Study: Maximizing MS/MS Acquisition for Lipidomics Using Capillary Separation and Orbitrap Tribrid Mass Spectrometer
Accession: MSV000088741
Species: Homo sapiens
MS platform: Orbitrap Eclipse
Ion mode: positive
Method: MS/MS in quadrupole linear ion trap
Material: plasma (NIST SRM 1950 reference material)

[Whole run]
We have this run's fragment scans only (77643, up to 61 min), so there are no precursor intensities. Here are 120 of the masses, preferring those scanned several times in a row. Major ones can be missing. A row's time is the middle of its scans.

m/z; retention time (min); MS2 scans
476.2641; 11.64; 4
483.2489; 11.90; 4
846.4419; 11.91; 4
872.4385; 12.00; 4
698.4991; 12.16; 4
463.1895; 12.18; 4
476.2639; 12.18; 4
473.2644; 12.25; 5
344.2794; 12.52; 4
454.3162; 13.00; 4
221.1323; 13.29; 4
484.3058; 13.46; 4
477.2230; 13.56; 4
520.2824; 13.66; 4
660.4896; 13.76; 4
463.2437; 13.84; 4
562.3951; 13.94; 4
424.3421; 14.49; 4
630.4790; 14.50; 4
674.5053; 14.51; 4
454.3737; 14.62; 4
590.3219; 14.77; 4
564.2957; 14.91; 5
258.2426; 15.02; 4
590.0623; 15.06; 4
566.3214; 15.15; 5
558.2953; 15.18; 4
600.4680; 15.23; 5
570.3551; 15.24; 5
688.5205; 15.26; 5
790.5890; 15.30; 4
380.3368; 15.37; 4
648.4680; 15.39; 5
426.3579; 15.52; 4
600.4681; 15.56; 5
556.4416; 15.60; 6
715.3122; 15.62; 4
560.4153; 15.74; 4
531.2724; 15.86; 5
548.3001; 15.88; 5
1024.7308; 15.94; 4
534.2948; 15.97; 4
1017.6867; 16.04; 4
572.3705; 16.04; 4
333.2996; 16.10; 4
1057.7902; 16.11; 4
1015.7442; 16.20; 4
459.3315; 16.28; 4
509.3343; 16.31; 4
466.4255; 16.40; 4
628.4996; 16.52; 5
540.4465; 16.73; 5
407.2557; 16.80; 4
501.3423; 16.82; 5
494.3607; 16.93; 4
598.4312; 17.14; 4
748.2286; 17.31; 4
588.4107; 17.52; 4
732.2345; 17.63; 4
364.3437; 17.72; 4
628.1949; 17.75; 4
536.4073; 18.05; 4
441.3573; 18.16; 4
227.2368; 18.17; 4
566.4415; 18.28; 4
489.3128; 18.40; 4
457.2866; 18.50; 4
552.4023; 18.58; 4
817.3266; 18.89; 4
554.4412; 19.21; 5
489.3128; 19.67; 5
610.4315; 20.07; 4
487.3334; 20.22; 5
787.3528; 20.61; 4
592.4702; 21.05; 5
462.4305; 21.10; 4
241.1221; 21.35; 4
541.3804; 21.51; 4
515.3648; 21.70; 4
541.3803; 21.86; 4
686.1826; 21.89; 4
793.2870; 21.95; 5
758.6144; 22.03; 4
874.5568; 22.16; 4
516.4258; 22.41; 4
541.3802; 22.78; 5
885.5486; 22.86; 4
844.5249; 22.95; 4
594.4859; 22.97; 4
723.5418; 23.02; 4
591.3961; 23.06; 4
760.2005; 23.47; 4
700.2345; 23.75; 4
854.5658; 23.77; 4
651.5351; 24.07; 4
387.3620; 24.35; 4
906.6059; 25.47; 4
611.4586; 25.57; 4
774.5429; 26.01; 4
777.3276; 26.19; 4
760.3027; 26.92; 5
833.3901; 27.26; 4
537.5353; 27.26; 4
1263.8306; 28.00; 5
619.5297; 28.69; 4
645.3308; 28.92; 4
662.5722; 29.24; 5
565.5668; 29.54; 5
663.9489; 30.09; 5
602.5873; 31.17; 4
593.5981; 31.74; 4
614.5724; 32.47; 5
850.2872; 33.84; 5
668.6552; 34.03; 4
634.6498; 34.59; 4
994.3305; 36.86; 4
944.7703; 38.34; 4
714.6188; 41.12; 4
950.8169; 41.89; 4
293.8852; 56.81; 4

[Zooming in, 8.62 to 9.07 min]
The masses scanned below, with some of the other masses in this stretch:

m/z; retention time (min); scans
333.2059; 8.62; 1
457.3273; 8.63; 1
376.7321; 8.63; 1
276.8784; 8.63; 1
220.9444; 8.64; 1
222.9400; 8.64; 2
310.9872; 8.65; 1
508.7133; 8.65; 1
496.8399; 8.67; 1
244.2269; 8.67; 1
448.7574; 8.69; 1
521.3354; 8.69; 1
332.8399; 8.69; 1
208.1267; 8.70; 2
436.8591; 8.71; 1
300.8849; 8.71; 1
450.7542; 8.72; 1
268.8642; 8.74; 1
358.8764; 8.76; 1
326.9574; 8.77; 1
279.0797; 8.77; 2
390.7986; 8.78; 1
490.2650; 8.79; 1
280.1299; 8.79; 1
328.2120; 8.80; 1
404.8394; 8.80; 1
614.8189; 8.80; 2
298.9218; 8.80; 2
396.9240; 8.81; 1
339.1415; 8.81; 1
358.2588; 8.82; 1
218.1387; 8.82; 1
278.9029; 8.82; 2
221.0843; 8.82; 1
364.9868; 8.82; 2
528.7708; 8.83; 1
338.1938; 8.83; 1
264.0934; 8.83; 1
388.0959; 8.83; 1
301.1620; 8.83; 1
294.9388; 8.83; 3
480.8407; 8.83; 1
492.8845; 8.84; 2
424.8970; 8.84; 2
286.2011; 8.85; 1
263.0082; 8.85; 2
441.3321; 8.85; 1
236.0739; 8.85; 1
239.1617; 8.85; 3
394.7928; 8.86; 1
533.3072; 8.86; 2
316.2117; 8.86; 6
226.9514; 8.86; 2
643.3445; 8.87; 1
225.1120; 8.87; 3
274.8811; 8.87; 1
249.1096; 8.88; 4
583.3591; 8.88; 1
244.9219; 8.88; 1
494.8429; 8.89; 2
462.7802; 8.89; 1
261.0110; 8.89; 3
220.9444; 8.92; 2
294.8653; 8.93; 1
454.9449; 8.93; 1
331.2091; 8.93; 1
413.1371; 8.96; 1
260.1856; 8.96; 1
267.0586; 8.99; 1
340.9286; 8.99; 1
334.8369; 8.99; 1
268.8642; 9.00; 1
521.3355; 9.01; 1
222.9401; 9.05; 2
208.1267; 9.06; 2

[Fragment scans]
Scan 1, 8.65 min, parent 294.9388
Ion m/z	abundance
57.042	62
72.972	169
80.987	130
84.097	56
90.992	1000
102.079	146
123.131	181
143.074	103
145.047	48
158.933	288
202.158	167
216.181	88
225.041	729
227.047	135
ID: Reads as salt cluster ion. A better scan would help confirm this.

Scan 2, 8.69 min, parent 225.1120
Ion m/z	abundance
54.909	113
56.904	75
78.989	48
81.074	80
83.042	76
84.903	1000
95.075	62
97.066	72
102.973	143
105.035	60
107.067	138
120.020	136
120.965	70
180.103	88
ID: Composition C12H17O4+; not identified further. A better scan would help confirm this. Much of the strong signal is not assigned to this ion.

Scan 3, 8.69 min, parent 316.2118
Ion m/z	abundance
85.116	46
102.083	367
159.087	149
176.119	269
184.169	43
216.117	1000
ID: Composition C16H30NO5+; not identified further. A better scan would help confirm this. Much of the strong signal is not assigned to this ion.

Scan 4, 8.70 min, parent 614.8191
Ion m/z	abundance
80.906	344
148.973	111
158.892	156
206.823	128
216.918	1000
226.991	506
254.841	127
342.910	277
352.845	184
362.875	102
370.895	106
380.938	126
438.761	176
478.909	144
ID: Reads as inorganic or metal-containing ion.

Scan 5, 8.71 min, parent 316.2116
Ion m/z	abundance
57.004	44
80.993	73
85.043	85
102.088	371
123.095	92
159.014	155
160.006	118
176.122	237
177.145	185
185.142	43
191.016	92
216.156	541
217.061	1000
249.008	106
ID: Composition C16H30NO5+; not identified further. A better scan would help confirm this. Much of the strong signal is not assigned to this ion.

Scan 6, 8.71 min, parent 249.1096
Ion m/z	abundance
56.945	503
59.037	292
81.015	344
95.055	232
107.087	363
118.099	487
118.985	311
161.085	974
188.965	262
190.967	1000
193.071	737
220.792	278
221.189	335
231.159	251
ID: Ion formula probably C12H18NaO4+. This ion alone may not settle the call.

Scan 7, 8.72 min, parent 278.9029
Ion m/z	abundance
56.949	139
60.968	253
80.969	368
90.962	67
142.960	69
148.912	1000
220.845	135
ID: Ion formula probably C5H6BrNaO5P+.

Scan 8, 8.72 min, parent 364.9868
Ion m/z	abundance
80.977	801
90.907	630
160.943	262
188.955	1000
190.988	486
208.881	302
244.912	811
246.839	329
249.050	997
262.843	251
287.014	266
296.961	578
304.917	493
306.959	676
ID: Reads as inorganic or metal-containing ion.

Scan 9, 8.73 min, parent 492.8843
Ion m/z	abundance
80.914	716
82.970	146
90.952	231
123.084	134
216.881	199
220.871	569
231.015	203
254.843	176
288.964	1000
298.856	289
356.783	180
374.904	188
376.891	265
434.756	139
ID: Reads as inorganic or metal-containing ion.

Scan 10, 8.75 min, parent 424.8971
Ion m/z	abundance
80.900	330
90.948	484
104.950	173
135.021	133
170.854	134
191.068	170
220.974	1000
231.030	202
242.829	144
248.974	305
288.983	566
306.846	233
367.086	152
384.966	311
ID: Reads as inorganic or metal-containing ion.

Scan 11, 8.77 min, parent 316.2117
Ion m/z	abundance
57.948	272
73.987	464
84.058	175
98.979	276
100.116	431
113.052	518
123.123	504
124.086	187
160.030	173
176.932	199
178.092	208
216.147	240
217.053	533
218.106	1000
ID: Composition C16H30NO5+; not identified further. A better scan would help confirm this. Much of the strong signal is not assigned to this ion.

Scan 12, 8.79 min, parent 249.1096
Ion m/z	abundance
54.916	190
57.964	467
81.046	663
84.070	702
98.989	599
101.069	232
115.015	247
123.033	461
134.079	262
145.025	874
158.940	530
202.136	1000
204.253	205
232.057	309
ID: Ion formula probably C12H18NaO4+. Much of the strong signal is not assigned to this ion.

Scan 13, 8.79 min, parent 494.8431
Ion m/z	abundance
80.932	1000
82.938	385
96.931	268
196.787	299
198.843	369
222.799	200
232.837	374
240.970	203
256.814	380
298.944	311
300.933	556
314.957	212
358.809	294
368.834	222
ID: Reads as inorganic or metal-containing ion.

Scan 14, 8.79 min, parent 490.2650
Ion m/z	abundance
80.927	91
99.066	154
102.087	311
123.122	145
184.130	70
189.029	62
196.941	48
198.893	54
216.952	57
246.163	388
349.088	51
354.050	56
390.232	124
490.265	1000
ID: Formula: undetermined. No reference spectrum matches.

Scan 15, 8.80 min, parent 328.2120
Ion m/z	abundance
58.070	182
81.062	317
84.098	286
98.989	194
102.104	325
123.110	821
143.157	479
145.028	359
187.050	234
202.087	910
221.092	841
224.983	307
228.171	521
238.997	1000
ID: Ion formula probably C17H30NO5+. Much of the strong signal is not assigned to this ion.

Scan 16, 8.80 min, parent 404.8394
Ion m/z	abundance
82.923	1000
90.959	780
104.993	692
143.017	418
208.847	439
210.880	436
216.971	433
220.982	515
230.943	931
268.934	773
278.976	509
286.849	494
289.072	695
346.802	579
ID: Reads as inorganic or metal-containing ion.

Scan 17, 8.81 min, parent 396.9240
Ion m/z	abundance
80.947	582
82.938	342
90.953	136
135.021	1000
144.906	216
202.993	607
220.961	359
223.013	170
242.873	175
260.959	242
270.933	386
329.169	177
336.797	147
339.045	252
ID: Reads as inorganic or metal-containing ion.

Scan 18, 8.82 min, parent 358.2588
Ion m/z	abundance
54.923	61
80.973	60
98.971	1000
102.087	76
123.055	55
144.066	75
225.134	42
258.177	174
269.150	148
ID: Ion formula probably C19H36NO5+. A better scan would help confirm this. Much of the strong signal is not assigned to this ion.

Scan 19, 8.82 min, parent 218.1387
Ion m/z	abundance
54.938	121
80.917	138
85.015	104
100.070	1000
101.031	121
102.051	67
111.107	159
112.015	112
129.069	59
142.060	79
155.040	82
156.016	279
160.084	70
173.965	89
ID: Ion formula probably C10H20NO4+. Much of the strong signal is not assigned to this ion.

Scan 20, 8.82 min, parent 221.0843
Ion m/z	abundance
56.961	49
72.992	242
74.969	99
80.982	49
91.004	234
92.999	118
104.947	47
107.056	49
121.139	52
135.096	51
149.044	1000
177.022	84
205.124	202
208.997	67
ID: Formula: undetermined. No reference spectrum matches.

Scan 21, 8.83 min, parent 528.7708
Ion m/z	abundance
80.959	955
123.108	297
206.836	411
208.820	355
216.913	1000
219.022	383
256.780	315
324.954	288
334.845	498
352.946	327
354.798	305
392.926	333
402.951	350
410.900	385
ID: Reads as inorganic or metal-containing ion.

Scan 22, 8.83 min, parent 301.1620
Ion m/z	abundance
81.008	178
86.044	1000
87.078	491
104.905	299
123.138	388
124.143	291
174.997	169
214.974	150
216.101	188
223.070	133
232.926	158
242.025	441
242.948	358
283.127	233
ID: Formula: undetermined. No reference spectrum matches.

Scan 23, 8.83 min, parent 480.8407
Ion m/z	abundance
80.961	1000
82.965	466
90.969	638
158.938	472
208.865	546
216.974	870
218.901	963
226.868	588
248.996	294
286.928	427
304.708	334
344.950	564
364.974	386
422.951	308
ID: Reads as inorganic or metal-containing ion.

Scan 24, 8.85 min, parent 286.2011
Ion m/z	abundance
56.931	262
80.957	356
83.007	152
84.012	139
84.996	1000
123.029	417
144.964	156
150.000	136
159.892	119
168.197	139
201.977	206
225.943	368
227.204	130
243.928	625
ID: Formula: undetermined. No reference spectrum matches.

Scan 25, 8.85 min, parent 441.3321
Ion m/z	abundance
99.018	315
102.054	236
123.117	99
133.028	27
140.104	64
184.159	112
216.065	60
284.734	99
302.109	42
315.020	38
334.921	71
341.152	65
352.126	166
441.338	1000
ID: Formula: undetermined. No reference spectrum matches.

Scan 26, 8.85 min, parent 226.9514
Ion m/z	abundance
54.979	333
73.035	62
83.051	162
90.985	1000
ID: Reads as salt cluster ion. A better scan would help confirm this.

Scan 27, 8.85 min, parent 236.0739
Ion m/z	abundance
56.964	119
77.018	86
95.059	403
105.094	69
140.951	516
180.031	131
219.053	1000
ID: Composition C12H14NO2S+; not identified further. A better scan would help confirm this. Much of the strong signal is not assigned to this ion.

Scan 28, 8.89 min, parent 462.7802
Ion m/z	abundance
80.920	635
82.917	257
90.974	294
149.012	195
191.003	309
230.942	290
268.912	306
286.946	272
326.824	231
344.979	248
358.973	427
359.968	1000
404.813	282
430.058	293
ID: Reads as inorganic or metal-containing ion.

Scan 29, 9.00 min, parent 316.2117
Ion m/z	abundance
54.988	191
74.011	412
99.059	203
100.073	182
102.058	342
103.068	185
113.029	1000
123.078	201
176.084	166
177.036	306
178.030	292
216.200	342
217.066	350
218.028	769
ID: Composition C16H30NO5+; not identified further. A better scan would help confirm this. Much of the strong signal is not assigned to this ion.

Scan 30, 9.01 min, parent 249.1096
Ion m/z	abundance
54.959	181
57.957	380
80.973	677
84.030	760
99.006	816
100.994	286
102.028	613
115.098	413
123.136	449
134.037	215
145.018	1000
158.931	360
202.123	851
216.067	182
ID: Composition C12H18NaO4+; not identified further. This ion alone may not settle the call. Much of the strong signal is not assigned to this ion.

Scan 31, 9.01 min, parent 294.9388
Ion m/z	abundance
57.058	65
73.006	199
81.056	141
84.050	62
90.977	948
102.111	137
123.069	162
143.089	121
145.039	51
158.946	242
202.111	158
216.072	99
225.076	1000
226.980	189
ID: Reads as salt cluster ion. A better scan would help confirm this.

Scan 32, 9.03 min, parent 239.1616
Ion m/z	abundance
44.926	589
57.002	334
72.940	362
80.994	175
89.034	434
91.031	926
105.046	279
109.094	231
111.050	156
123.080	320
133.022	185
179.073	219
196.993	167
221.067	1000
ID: Formula: undetermined. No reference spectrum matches.

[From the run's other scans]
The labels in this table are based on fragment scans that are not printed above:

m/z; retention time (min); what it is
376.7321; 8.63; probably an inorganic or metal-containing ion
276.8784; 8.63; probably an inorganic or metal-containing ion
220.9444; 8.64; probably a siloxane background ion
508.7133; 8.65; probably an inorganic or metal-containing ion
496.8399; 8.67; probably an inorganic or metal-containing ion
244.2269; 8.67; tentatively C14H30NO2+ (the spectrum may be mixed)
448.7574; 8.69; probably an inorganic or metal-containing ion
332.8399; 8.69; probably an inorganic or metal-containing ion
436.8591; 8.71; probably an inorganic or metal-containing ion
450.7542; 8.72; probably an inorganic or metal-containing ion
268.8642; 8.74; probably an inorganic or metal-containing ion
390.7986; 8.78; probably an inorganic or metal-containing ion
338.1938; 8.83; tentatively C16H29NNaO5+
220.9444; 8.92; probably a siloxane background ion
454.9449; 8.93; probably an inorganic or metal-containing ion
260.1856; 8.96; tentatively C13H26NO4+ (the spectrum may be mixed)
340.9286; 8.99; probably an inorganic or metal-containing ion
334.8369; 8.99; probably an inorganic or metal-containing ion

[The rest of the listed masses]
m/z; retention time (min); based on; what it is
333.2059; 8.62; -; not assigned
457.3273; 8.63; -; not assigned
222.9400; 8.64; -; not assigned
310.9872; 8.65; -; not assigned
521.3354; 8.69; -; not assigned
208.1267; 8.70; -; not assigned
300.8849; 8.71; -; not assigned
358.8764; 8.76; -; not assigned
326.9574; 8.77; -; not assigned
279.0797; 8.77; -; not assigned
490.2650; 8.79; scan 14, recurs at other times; not assigned (perhaps background, or a peak's tail)
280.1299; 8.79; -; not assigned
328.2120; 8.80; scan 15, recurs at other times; tentatively C17H30NO5+ (the spectrum may be mixed) (perhaps background, or a peak's tail)
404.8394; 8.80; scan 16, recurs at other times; probably an inorganic or metal-containing ion (perhaps background, or a peak's tail)
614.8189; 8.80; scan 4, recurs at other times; probably an inorganic or metal-containing ion (perhaps background, or a peak's tail)
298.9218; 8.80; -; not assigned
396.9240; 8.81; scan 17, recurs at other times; probably an inorganic or metal-containing ion (perhaps background, or a peak's tail)
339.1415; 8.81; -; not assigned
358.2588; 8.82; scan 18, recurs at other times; tentatively C19H36NO5+ (the spectrum may be mixed) (perhaps background, or a peak's tail)
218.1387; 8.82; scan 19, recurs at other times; tentatively C10H20NO4+ (the spectrum may be mixed) (perhaps background, or a peak's tail)
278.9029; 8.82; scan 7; tentatively C5H6BrNaO5P+
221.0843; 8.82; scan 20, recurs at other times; not assigned (perhaps background, or a peak's tail)
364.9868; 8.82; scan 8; probably an inorganic or metal-containing ion
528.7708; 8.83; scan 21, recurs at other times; probably an inorganic or metal-containing ion (perhaps background, or a peak's tail)
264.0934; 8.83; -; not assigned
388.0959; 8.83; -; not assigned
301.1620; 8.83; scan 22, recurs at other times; not assigned (perhaps background, or a peak's tail)
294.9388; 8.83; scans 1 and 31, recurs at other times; probably a salt cluster ion (perhaps background, or a peak's tail)
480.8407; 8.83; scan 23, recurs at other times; probably an inorganic or metal-containing ion (perhaps background, or a peak's tail)
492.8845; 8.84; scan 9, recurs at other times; probably an inorganic or metal-containing ion (perhaps background, or a peak's tail)
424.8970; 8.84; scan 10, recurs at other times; probably an inorganic or metal-containing ion (perhaps background, or a peak's tail)
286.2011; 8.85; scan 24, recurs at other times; not assigned (perhaps background, or a peak's tail)
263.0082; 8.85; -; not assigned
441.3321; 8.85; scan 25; not assigned
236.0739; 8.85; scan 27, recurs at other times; probably C12H14NO2S+ (the spectrum may be mixed) (perhaps background, or a peak's tail)
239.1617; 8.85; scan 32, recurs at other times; not assigned (perhaps background, or a peak's tail)
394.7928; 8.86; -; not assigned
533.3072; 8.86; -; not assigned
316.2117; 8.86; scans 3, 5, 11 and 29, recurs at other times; probably C16H30NO5+ (the spectrum may be mixed) (perhaps background, or a peak's tail)
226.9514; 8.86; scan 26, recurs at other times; probably a salt cluster ion (perhaps background, or a peak's tail)
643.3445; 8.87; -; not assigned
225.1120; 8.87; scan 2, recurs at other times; probably C12H17O4+ (the spectrum may be mixed) (perhaps background, or a peak's tail)
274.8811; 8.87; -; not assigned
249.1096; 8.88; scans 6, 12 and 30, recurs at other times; tentatively C12H18NaO4+ (perhaps background, or a peak's tail)
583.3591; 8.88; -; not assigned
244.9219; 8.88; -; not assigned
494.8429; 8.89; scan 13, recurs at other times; probably an inorganic or metal-containing ion (perhaps background, or a peak's tail)
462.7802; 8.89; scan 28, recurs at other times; probably an inorganic or metal-containing ion (perhaps background, or a peak's tail)
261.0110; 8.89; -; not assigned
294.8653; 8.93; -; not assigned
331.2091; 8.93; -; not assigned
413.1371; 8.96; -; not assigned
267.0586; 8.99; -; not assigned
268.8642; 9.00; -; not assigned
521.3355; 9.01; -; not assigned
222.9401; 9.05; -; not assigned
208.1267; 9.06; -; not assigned